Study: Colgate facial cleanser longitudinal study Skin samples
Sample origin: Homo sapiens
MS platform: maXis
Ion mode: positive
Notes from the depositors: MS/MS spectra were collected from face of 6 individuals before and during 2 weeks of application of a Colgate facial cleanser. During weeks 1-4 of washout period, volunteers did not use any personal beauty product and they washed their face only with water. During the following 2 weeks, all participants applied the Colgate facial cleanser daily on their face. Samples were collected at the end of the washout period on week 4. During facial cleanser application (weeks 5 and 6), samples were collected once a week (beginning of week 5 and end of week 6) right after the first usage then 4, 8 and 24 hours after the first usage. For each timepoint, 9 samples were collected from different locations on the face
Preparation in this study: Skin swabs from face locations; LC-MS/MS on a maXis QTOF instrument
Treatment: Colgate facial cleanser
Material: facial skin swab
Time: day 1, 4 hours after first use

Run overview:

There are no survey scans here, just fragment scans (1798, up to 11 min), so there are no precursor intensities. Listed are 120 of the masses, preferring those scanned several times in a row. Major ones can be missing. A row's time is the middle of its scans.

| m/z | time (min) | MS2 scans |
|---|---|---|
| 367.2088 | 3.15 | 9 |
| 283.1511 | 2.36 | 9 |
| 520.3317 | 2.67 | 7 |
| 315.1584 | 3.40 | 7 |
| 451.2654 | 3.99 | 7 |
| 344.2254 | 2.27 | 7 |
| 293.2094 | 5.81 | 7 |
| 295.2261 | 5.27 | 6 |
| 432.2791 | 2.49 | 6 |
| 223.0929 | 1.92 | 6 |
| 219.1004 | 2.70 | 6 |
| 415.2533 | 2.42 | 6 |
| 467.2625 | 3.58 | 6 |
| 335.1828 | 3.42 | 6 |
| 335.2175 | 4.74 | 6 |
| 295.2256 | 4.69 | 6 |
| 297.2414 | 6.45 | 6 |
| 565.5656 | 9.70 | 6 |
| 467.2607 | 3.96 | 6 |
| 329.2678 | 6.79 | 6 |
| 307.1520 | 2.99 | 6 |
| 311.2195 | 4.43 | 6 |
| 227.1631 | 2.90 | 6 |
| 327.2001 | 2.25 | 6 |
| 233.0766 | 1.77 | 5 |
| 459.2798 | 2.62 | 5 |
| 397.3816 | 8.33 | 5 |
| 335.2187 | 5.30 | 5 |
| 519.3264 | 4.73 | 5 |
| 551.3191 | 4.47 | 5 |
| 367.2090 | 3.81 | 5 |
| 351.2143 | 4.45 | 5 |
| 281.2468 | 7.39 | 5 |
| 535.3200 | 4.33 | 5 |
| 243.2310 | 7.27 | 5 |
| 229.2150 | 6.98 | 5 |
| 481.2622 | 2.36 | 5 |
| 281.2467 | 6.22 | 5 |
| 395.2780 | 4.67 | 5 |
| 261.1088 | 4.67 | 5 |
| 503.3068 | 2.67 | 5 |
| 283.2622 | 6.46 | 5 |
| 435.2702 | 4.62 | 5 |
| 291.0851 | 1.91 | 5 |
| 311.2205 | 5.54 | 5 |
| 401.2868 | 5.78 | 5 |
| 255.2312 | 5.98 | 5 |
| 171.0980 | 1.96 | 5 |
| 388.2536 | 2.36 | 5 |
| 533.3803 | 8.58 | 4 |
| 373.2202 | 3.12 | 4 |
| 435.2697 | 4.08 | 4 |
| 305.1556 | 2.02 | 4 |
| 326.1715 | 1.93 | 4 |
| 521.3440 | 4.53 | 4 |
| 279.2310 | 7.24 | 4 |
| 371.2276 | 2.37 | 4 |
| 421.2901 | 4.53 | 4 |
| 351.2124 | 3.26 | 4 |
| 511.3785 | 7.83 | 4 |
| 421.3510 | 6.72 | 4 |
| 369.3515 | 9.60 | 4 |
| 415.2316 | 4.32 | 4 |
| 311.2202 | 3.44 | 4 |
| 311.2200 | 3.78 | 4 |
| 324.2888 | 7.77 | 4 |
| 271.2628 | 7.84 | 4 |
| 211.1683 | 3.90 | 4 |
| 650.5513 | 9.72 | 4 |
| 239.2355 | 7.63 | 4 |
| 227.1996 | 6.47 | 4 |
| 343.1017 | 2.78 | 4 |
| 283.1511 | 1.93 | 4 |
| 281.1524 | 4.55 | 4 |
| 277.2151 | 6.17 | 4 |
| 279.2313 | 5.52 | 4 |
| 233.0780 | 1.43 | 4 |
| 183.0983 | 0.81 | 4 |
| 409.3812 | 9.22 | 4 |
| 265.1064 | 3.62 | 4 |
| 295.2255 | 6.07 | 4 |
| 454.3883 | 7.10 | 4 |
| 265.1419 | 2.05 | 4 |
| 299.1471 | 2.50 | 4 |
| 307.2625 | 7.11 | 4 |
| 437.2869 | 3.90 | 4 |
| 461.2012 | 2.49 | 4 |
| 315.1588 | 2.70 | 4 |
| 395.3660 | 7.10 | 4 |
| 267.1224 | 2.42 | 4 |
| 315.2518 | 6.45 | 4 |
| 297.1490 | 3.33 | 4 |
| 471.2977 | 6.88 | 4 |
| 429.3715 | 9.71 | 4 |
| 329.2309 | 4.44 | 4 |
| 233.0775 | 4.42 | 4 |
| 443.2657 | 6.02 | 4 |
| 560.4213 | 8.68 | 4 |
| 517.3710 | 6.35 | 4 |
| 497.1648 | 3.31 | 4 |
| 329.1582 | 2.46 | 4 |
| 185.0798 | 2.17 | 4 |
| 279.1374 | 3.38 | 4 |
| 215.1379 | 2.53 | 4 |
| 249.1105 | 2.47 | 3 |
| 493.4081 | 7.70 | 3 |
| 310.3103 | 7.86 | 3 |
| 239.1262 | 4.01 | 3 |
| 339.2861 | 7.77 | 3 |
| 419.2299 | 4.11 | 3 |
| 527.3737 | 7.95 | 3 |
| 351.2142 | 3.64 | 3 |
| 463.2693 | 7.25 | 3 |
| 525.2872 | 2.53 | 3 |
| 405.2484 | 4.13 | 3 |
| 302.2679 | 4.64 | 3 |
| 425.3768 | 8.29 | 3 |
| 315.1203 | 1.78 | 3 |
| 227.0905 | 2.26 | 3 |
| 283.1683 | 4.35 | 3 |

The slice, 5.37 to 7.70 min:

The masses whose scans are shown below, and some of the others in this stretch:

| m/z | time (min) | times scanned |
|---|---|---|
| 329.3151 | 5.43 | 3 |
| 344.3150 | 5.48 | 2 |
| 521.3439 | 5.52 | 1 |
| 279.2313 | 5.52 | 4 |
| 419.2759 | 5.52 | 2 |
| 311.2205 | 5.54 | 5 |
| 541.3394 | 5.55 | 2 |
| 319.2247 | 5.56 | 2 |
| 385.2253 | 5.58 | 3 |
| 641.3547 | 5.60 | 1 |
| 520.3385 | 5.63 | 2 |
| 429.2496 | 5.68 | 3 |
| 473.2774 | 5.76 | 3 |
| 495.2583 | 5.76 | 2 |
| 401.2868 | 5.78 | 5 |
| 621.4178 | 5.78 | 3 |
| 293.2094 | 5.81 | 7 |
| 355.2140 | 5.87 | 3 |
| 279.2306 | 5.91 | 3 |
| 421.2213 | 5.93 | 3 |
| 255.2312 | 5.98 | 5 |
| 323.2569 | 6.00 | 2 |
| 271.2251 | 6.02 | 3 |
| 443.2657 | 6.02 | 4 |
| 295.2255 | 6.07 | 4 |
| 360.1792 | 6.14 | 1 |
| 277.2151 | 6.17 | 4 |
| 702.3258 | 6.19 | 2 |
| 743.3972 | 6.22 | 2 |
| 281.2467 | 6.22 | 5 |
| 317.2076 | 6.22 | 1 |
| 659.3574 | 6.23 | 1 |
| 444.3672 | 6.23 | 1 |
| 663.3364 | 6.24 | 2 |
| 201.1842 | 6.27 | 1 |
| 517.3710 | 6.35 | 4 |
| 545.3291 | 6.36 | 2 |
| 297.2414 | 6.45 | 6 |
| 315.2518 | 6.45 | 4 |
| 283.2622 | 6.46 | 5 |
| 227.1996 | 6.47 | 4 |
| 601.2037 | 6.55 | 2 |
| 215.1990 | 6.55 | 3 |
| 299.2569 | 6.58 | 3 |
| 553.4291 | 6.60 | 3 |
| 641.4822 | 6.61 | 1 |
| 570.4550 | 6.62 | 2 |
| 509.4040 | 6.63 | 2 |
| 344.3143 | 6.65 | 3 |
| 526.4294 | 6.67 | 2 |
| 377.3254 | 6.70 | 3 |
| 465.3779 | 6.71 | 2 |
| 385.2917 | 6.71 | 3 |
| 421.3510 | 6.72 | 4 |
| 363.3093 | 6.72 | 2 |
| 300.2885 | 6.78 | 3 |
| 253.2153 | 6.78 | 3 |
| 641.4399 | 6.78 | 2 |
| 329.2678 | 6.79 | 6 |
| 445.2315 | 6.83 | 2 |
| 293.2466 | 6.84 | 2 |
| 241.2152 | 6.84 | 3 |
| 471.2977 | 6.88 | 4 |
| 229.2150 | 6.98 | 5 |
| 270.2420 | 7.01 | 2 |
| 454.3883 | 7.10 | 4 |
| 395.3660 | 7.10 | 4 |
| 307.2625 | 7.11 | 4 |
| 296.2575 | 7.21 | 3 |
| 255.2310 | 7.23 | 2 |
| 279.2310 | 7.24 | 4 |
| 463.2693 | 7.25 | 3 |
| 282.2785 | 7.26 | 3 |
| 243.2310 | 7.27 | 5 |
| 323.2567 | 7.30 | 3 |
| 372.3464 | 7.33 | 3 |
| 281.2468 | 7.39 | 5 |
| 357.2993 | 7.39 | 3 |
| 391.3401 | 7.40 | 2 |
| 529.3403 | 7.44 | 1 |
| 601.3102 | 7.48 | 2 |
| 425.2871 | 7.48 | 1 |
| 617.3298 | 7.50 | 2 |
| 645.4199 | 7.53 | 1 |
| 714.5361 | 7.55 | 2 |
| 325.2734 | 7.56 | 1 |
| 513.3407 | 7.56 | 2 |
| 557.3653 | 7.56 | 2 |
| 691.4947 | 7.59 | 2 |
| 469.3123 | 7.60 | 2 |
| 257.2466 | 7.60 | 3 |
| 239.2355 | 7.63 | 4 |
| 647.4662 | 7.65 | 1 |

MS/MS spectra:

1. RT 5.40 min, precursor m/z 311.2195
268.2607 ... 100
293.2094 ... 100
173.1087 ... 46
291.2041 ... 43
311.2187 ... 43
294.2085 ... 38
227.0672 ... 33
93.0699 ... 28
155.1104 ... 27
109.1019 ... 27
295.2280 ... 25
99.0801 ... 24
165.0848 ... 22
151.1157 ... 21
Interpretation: Best ion formula, uncertain: C18H31O4+. A better scan would help confirm this. Much of the strong signal is not assigned to this ion.

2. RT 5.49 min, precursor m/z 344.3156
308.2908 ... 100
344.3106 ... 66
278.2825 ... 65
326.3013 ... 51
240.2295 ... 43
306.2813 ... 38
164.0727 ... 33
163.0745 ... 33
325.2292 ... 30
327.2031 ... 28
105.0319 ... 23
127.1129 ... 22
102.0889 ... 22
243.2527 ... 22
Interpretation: Low-mass fragments fit 127.1129 C8H15O+. No confident formula. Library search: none.

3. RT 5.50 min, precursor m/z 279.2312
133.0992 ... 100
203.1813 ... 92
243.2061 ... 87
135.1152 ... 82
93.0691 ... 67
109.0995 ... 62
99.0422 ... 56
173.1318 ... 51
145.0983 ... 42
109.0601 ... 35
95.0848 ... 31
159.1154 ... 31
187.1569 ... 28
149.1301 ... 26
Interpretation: Ion formula C18H31O2+; adduct and structure open. A better scan would help confirm this. Much of the strong signal is not assigned to this ion.

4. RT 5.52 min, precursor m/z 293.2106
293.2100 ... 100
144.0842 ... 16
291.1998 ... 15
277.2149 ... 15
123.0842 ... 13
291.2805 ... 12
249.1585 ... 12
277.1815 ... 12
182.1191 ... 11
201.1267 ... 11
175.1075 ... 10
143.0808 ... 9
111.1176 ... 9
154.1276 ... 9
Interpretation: Best ion formula, uncertain: C18H29O3+. A better scan would help confirm this.

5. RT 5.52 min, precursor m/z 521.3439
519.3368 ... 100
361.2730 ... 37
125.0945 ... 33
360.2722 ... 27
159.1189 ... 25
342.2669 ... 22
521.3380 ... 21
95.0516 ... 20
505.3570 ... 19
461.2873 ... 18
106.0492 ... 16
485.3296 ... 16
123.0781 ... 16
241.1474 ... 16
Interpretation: Low-mass fragments fit 106.0492 C3H8NO3+. No confident formula. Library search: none.

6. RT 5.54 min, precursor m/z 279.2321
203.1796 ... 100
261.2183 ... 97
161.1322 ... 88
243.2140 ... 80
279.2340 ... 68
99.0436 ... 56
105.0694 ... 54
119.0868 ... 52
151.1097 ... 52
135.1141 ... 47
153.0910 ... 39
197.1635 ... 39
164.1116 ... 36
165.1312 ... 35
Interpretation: Ion formula C18H31O2+; adduct and structure open.

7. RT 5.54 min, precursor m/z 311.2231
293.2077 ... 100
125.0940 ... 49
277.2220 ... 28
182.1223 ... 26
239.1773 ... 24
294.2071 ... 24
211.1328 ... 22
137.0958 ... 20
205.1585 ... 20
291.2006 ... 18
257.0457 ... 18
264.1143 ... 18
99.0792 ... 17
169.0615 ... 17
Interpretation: Ion formula C18H31O4+; adduct and structure open. A better scan would help confirm this. Much of the strong signal is not assigned to this ion.

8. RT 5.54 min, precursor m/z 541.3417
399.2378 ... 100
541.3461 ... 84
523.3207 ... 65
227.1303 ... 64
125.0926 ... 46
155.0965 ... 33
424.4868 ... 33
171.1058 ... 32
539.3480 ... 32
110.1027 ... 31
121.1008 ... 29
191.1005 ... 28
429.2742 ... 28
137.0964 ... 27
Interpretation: Low-mass fragments fit 121.1008 C9H13+. No confident formula. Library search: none.

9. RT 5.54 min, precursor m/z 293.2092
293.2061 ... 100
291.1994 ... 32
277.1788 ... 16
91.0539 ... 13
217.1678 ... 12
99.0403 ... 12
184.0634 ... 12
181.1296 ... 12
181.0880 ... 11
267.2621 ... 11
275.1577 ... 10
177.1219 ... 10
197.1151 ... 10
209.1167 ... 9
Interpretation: Low-mass fragments fit 91.0539 C7H7+. Often a marker: 91.0539 (benzyl or tropylium); isomers are possible. No confident formula. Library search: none.

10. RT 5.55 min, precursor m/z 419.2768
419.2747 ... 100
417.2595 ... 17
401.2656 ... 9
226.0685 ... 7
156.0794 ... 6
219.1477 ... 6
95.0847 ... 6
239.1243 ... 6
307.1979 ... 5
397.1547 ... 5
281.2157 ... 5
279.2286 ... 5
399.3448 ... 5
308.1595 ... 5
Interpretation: Best ion formula, uncertain: C25H39O5+. A better scan would help confirm this.

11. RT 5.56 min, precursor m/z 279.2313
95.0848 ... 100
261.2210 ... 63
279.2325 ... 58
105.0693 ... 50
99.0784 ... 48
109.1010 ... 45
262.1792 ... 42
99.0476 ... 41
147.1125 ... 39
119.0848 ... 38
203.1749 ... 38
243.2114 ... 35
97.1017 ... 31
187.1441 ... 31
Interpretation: Ion formula C18H31O2+; adduct and structure open. Much of the strong signal is not assigned to this ion.

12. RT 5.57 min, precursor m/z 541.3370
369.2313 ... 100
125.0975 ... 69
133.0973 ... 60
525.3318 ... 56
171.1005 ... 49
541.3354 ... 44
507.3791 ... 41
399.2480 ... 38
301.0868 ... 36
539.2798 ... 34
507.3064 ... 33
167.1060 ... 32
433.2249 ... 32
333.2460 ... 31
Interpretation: No confident formula. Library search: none.

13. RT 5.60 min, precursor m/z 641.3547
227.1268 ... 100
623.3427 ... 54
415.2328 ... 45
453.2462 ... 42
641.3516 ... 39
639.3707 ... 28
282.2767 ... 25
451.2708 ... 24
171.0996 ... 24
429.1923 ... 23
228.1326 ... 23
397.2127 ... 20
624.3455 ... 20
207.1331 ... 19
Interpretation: Mass differences fit H2O to 623.3427. Tentative formulas, best first: C34H49N4O8+ 0.11. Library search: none.

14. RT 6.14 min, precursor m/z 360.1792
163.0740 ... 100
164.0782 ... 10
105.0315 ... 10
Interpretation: Tentatively Di(propylene glycol) dibenzoate, CC(COCC(C)OC(=O)c1ccccc1)OC(=O)c1ccccc1 (C20H22O5, [M+NH4]+). Estimated probability 0.63. Likely class: Benzene and substituted derivatives.
Peaks:
- 163.0740: C10H11O2+ (loss of C10H15NO3)
Candidates for C20H22O5 [M+NH4]+, with the chance of each:
- Di(propylene glycol) dibenzoate, CC(COCC(C)OC(=O)c1ccccc1)OC(=O)c1ccccc1: 63%
- 2-(2-benzoyloxypropoxy)propyl benzoate, CC(COC(=O)c1ccccc1)OCC(C)OC(=O)c1ccccc1: 14%
- 2-(1-benzoyloxypropan-2-yloxy)propyl benzoate, CC(COC(=O)c1ccccc1)OC(C)COC(=O)c1ccccc1: 6%
- 3-(3-benzoyloxypropoxy)propyl benzoate, O=C(OCCCOCCCOC(=O)c1ccccc1)c1ccccc1: 4%
- none of these: 13%

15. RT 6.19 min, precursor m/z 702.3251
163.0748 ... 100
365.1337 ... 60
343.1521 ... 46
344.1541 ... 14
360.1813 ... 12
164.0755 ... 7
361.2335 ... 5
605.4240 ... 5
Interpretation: Appears at about the same time as scan 14, and together they fit one molecule, C20H22O5, as [M+NH4]+ there and [2M+NH4]+ here. [2M+NH4]+ of C20H22O5; a weak lead is Di(propylene glycol) dibenzoate, CC(COCC(C)OC(=O)c1ccccc1)OC(=O)c1ccccc1 or something close to it. This ion alone may not settle the call. Estimated probability 0.66.
Peaks:
- 163.0748: C10H11O2+
- 343.1521: C20H23O5+
- 360.1813: C20H26NO5+
- 365.1337: C29H17+

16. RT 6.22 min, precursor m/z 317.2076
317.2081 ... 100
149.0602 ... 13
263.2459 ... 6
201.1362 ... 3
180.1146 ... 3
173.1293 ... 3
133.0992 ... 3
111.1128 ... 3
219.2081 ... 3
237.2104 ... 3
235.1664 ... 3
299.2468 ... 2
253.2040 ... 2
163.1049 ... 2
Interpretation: Best ion formula, uncertain: C20H29O3+. A better scan would help confirm this.

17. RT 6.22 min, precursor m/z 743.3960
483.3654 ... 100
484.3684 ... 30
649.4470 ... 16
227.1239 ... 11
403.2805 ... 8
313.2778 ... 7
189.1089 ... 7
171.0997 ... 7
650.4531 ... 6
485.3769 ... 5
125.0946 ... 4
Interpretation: Probably PI 25:1;O2, C34H63O15P, as [M+H]+. Estimated probability 0.75.
Peaks:
- 125.0946: C8H13O+
- 403.2805: C25H39O4+
- 483.3654: C28H51O6+
- 485.3769: C28H54O4P+

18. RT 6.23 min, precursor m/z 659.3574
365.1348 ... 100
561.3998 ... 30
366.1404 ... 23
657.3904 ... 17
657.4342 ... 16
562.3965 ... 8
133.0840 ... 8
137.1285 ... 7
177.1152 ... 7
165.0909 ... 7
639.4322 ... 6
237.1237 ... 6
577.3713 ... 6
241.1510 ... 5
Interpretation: Best ion formula, uncertain: C35H56NaO8S+. Estimated probability 0.70.
Peaks:
- 165.0909: C10H13O2+
- 237.1237: C15H18NaO+

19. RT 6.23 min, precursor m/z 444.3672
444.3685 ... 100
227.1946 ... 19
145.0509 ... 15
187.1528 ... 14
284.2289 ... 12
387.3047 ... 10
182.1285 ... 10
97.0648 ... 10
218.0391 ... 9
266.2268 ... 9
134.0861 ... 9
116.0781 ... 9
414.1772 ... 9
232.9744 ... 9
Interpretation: Best ion formula, uncertain: C25H50NO5+. A better scan would help confirm this.

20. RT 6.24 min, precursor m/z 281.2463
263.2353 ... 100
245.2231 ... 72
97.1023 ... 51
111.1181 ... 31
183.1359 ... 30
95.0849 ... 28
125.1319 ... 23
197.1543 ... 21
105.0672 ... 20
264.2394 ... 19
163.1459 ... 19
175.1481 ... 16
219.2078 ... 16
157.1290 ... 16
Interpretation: Ion formula C18H33O2+; adduct and structure open.

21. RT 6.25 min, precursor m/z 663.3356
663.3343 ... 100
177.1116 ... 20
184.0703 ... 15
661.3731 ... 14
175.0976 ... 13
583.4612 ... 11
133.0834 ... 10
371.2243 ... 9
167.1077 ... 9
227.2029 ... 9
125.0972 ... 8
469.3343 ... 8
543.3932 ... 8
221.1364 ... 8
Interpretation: Low-mass fragments fit 167.1077 C10H15O2+, 125.0972 C8H13O+. No confident formula. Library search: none.

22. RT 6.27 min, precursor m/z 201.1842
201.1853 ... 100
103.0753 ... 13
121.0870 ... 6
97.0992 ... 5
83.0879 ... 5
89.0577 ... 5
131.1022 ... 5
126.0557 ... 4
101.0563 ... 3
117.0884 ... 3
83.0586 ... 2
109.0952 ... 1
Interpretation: Ion formula C12H25O2+; adduct and structure open. A better scan would help confirm this.

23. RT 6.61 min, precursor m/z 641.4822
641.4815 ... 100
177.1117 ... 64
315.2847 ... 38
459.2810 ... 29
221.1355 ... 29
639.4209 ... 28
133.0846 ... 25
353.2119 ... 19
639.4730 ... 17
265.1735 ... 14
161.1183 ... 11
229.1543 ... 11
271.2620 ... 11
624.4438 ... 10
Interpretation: C33H69O11+; most likely C33H68O11 as [M+H]+. No structure assigned.

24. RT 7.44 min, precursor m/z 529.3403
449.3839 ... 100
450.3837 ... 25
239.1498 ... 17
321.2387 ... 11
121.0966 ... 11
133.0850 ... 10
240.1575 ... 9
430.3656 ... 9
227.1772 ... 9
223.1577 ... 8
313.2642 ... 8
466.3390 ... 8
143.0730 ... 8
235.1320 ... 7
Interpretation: C25H53O9S+; most likely C25H52O9S as [M+H]+. No structure assigned. Estimated probability 0.85. Likely class: Organic sulfuric acids and derivatives. A better scan would help confirm this.
Peaks:
- 133.0850: C6H13O3+
- 227.1772: C17H23+
- 235.1320: C14H19O3+
- 239.1498: C10H23O6+
- 449.3839: C25H53O6+ (loss of SO3)
Candidates for C25H52O9S [M+H]+, with the chance of each:
- CCCCCCCCCCCCCCCOCCOCCOCCOCCOCCOS(=O)(=O)O: 38%
- none of these: 62%

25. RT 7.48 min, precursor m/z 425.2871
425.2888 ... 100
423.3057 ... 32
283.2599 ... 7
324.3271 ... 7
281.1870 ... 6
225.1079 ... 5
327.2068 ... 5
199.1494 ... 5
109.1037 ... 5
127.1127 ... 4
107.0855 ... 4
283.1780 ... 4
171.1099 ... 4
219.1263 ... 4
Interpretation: Best ion formula, uncertain: C22H42NaO6+. This ion alone may not settle the call.

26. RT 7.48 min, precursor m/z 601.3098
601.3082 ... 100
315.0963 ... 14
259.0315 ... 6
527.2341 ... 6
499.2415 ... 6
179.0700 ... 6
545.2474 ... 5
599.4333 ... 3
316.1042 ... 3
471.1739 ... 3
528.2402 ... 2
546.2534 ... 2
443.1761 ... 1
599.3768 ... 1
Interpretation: C28H51NaO10P+; most likely C28H51O10P as [M+Na]+. No structure assigned. Estimated probability 0.81.
Peaks:
- 179.0700: C10H11O3+
- 471.1739: C20H33NaO9P+ (loss of C8H18O)
- 527.2341: C24H41NaO9P+ (loss of C4H10O)
- 545.2474: C24H43NaO10P+ (loss of C4H8)
- 601.3082: precursor

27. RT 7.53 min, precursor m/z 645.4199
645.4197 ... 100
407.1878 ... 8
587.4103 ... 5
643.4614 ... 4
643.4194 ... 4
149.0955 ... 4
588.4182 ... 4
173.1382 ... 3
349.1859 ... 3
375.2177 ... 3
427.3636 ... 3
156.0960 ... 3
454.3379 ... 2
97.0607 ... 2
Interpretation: [M+Na]+ of C32H62O11; a weak lead is CCCCCCCCCCCCCCCC(=O)OCCOCCOCCOCCOCCOCCOCCOCC(=O)O or something close to it. A better scan would help confirm this. Estimated probability 0.66.
Peaks:
- 149.0955: C10H13O+
- 349.1859: C16H29O8+
- 645.4197: precursor

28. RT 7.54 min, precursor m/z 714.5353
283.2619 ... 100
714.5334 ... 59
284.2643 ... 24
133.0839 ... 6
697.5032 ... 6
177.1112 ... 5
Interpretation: Likely CCCCCCCCCCCCCCCC(=O)OCCOCCOCCOCCOCCOCCOCCOCCOCCOCCO or a close isomer (C36H72O12, [M+NH4]+). Estimated probability 0.72. Likely class: Fatty Acyls.
Peaks:
- 177.1112: C8H17O4+
- 283.2619: C18H35O2+
- 697.5032: C36H73O12+ (loss of NH3)
- 714.5334: precursor

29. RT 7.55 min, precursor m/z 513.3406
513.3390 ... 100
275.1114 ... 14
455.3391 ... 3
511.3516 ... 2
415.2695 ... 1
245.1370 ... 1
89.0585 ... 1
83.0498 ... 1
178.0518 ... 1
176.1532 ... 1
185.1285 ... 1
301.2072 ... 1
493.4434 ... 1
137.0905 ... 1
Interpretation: Likely CCCCCCCCCCCCCCCC(=O)OCCOCCOCCOCCOCC(=O)O or a close isomer (C26H50O8, [M+Na]+). A better scan would help confirm this. Estimated probability 0.71.
Peaks:
- 83.0498: C5H7O+
- 89.0585: C4H9O2+
- 415.2695: C22H39O7+
- 455.3391: C26H47O6+
- 513.3390: precursor

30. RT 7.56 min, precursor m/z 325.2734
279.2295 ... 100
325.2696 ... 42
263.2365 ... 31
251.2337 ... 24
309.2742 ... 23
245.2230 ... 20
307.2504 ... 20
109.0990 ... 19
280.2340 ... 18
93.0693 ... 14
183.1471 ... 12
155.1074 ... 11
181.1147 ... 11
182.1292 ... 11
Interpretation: Best ion formula, uncertain: C20H37O3+. Estimated probability 0.84.
Peaks:
- 93.0693: C7H9+
- 155.1074: C9H15O2+ (loss of C11H22O)
- 263.2365: C18H31O+ (loss of C2H6O2)
- 279.2295: C18H31O2+ (loss of C2H6O)
- 325.2696: precursor

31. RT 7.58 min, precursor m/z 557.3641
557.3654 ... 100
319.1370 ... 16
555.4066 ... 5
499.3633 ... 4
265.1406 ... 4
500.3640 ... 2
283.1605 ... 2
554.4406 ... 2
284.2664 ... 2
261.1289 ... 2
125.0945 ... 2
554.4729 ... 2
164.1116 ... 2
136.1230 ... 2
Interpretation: [M+Na]+ of C28H54O9; a weak lead is CCCCCCCCCCCCCCCC(=O)OCCOCCOCCOCCOCCOCC(=O)O or something close to it. A better scan would help confirm this. Estimated probability 0.69.
Peaks:
- 125.0945: C6H14NaO+
- 265.1406: C13H22NaO4+
- 557.3654: precursor

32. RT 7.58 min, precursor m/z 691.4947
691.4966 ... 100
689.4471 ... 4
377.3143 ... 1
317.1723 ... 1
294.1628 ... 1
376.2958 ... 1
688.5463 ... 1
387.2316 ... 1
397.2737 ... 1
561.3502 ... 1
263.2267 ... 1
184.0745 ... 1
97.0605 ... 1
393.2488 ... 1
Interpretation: Ion formula C35H72NaO11+; adduct and structure open. This ion alone may not settle the call.

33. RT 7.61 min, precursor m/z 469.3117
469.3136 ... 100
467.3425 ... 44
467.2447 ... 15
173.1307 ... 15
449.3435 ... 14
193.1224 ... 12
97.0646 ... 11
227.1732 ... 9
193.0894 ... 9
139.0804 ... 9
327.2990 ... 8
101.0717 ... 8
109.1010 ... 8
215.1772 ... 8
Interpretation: Low-mass fragments fit 109.1010 C8H13+, 101.0717 C4H9N2O+. No confident formula. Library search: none.

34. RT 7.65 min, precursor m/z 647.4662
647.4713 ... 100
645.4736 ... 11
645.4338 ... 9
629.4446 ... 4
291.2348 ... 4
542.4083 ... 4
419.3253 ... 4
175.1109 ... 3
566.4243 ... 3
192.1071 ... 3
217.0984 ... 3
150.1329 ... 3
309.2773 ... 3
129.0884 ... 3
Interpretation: Best ion formula, uncertain: C33H68NaO10+. This ion alone may not settle the call.

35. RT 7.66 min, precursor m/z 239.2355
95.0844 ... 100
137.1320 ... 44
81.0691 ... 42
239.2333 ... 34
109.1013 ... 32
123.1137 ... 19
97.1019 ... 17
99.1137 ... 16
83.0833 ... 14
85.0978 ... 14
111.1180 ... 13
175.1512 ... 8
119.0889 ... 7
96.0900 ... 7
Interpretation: C16H31O+; most likely C16H32O2 as [M+H-H2O]+. No structure assigned. Estimated probability 0.84. Likely class: Fatty Acyls. A better scan would help confirm this.
Peaks:
- 81.0691: C6H9+ (loss of C10H22O)
- 95.0844: C7H11+ (loss of C9H20O)
- 97.1019: C7H13+ (loss of C9H18O)
- 109.1013: C8H13+ (loss of C8H18O)
- 111.1180: C8H15+ (loss of C8H16O)
- 137.1320: C10H17+ (loss of C6H14O)
Candidates for C16H32O2 [M+H-H2O]+, with the chance of each:
- Palmitic acid, CCCCCCCCCCCCCCCC(=O)O: 42%
- 2,3-dimethyltetradecanoic acid, CCCCCCCCCCCC(C)C(C)C(=O)O: 3%
- none of these: 55%

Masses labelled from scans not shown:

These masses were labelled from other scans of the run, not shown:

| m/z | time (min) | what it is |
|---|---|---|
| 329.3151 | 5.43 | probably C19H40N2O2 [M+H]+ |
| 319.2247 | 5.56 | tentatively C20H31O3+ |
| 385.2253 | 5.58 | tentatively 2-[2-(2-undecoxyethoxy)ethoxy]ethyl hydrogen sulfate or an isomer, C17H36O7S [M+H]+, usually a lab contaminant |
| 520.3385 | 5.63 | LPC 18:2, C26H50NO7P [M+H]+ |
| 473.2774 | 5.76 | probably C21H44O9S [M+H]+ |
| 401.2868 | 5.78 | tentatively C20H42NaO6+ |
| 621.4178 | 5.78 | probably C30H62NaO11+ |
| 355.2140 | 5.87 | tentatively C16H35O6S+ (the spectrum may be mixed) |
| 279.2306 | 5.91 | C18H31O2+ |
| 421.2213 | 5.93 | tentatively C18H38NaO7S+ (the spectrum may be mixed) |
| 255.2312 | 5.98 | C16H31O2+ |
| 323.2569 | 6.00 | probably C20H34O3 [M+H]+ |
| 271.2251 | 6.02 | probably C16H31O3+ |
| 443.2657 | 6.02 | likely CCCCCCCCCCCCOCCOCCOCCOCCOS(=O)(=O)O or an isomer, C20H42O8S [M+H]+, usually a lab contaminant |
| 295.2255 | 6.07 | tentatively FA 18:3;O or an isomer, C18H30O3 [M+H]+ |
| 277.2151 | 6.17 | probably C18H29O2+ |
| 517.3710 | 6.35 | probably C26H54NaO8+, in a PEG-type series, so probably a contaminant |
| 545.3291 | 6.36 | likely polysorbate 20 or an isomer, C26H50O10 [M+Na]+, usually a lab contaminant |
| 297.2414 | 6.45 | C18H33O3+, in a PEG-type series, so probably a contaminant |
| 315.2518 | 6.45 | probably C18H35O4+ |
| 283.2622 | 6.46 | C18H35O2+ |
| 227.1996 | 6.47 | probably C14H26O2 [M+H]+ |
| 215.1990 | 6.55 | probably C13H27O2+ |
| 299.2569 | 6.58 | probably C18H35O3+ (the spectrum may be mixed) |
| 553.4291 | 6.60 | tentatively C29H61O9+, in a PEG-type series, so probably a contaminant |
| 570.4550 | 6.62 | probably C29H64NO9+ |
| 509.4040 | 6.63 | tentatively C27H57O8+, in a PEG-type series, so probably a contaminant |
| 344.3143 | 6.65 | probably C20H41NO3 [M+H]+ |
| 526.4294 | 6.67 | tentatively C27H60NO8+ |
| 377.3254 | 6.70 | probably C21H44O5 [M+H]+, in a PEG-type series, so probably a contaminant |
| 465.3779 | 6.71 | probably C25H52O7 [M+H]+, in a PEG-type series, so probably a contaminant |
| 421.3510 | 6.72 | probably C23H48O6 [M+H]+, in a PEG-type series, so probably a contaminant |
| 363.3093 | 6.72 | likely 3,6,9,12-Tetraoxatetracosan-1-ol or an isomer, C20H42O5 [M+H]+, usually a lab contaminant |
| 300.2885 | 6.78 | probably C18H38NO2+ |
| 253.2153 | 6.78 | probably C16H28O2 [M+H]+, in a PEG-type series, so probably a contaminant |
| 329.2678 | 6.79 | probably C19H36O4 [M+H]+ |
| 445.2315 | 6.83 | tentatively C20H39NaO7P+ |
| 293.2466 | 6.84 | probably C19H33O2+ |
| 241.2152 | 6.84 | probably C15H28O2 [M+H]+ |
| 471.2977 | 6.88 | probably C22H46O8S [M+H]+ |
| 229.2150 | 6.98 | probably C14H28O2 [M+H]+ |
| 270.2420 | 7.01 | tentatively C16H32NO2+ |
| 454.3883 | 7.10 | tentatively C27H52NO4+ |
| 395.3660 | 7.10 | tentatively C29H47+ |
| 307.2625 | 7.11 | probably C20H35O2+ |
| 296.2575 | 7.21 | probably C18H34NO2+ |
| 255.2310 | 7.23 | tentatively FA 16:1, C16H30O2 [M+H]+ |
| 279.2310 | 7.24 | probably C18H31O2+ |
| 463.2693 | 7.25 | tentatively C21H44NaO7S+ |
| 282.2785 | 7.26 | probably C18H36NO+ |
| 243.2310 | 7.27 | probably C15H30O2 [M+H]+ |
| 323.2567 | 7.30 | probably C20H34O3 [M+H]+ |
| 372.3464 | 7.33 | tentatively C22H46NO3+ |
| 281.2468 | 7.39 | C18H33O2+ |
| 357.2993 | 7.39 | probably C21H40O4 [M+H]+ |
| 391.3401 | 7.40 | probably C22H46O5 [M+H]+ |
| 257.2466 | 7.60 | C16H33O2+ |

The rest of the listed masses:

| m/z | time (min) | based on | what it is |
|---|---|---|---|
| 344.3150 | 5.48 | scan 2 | unknown |
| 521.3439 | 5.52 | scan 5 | unknown |
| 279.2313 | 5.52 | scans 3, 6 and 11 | probably C18H31O2+ (the spectrum may be mixed) |
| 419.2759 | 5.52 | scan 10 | tentatively C25H39O5+ |
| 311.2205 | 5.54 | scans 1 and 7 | tentatively C18H31O4+ (the spectrum may be mixed) |
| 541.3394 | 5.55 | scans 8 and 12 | unknown |
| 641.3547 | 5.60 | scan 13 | unknown |
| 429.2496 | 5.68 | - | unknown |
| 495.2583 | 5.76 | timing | probably [M+Na]+ of the molecule that gives 473.2774 (C21H44O9S) |
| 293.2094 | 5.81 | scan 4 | tentatively C18H29O3+ |
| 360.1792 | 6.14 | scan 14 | tentatively Di(propylene glycol) dibenzoate, C20H22O5 [M+NH4]+, usually a lab contaminant |
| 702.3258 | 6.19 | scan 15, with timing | probably [2M+NH4]+ of the molecule that gives 360.1792 (tentatively Di(propylene glycol) dibenzoate), usually a lab contaminant |
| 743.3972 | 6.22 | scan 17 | likely PI 25:1;O2, C34H63O15P [M+H]+ |
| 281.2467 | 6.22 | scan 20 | probably C18H33O2+ |
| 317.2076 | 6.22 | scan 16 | tentatively C20H29O3+ |
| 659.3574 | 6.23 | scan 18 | tentatively C35H56NaO8S+ |
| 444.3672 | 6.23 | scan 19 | tentatively C25H50NO5+ |
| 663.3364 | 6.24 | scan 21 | unknown |
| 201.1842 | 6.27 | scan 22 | probably C12H25O2+ |
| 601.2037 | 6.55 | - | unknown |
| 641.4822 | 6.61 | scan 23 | probably C33H68O11 [M+H]+ |
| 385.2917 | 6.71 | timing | probably [M+Na]+ of the molecule that gives 363.3093 (likely 3,6,9,12-Tetraoxatetracosan-1-ol or an isomer), usually a lab contaminant |
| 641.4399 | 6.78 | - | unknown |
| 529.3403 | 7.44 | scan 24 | probably C25H52O9S [M+H]+ |
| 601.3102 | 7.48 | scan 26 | probably C28H51O10P [M+Na]+ |
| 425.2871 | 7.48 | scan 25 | tentatively C22H42NaO6+, in a PEG-type series, so probably a contaminant |
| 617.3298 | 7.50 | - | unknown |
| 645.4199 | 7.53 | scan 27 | tentatively CCCCCCCCCCCCCCCC(=O)OCCOCCOCCOCCOCCOCCOCCOCC(=O)O or an isomer, C32H62O11 [M+Na]+, usually a lab contaminant |
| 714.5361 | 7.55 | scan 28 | likely CCCCCCCCCCCCCCCC(=O)OCCOCCOCCOCCOCCOCCOCCOCCOCCOCCO or an isomer, C36H72O12 [M+NH4]+, usually a lab contaminant |
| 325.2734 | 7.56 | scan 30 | tentatively C20H37O3+ |
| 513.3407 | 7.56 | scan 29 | likely CCCCCCCCCCCCCCCC(=O)OCCOCCOCCOCCOCC(=O)O or an isomer, C26H50O8 [M+Na]+, usually a lab contaminant |
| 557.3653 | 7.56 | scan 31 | tentatively CCCCCCCCCCCCCCCC(=O)OCCOCCOCCOCCOCCOCC(=O)O or an isomer, C28H54O9 [M+Na]+, usually a lab contaminant |
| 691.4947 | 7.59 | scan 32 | probably C35H72NaO11+ |
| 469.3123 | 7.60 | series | probably a PEG-type polymer or detergent, one of a series 44.026 Da apart in neutral mass |
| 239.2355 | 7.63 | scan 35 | probably C16H32O2 [M+H-H2O]+ |
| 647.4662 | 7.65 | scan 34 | tentatively C33H68NaO10+ |

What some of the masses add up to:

- At 5.76 min, 2 masses probably come from one molecule, C21H44O9S: 473.2774 [M+H]+ and 495.2583 [M+Na]+.
- At 6.14 min, 2 masses probably come from one molecule, tentatively Di(propylene glycol) dibenzoate (C20H22O5), usually a lab contaminant: 360.1792 [M+NH4]+ and 702.3258 [2M+NH4]+.
- At 6.72 min, 2 masses probably come from one molecule, likely 3,6,9,12-Tetraoxatetracosan-1-ol or an isomer (C20H42O5), usually a lab contaminant: 363.3093 [M+H]+ and 385.2917 [M+Na]+.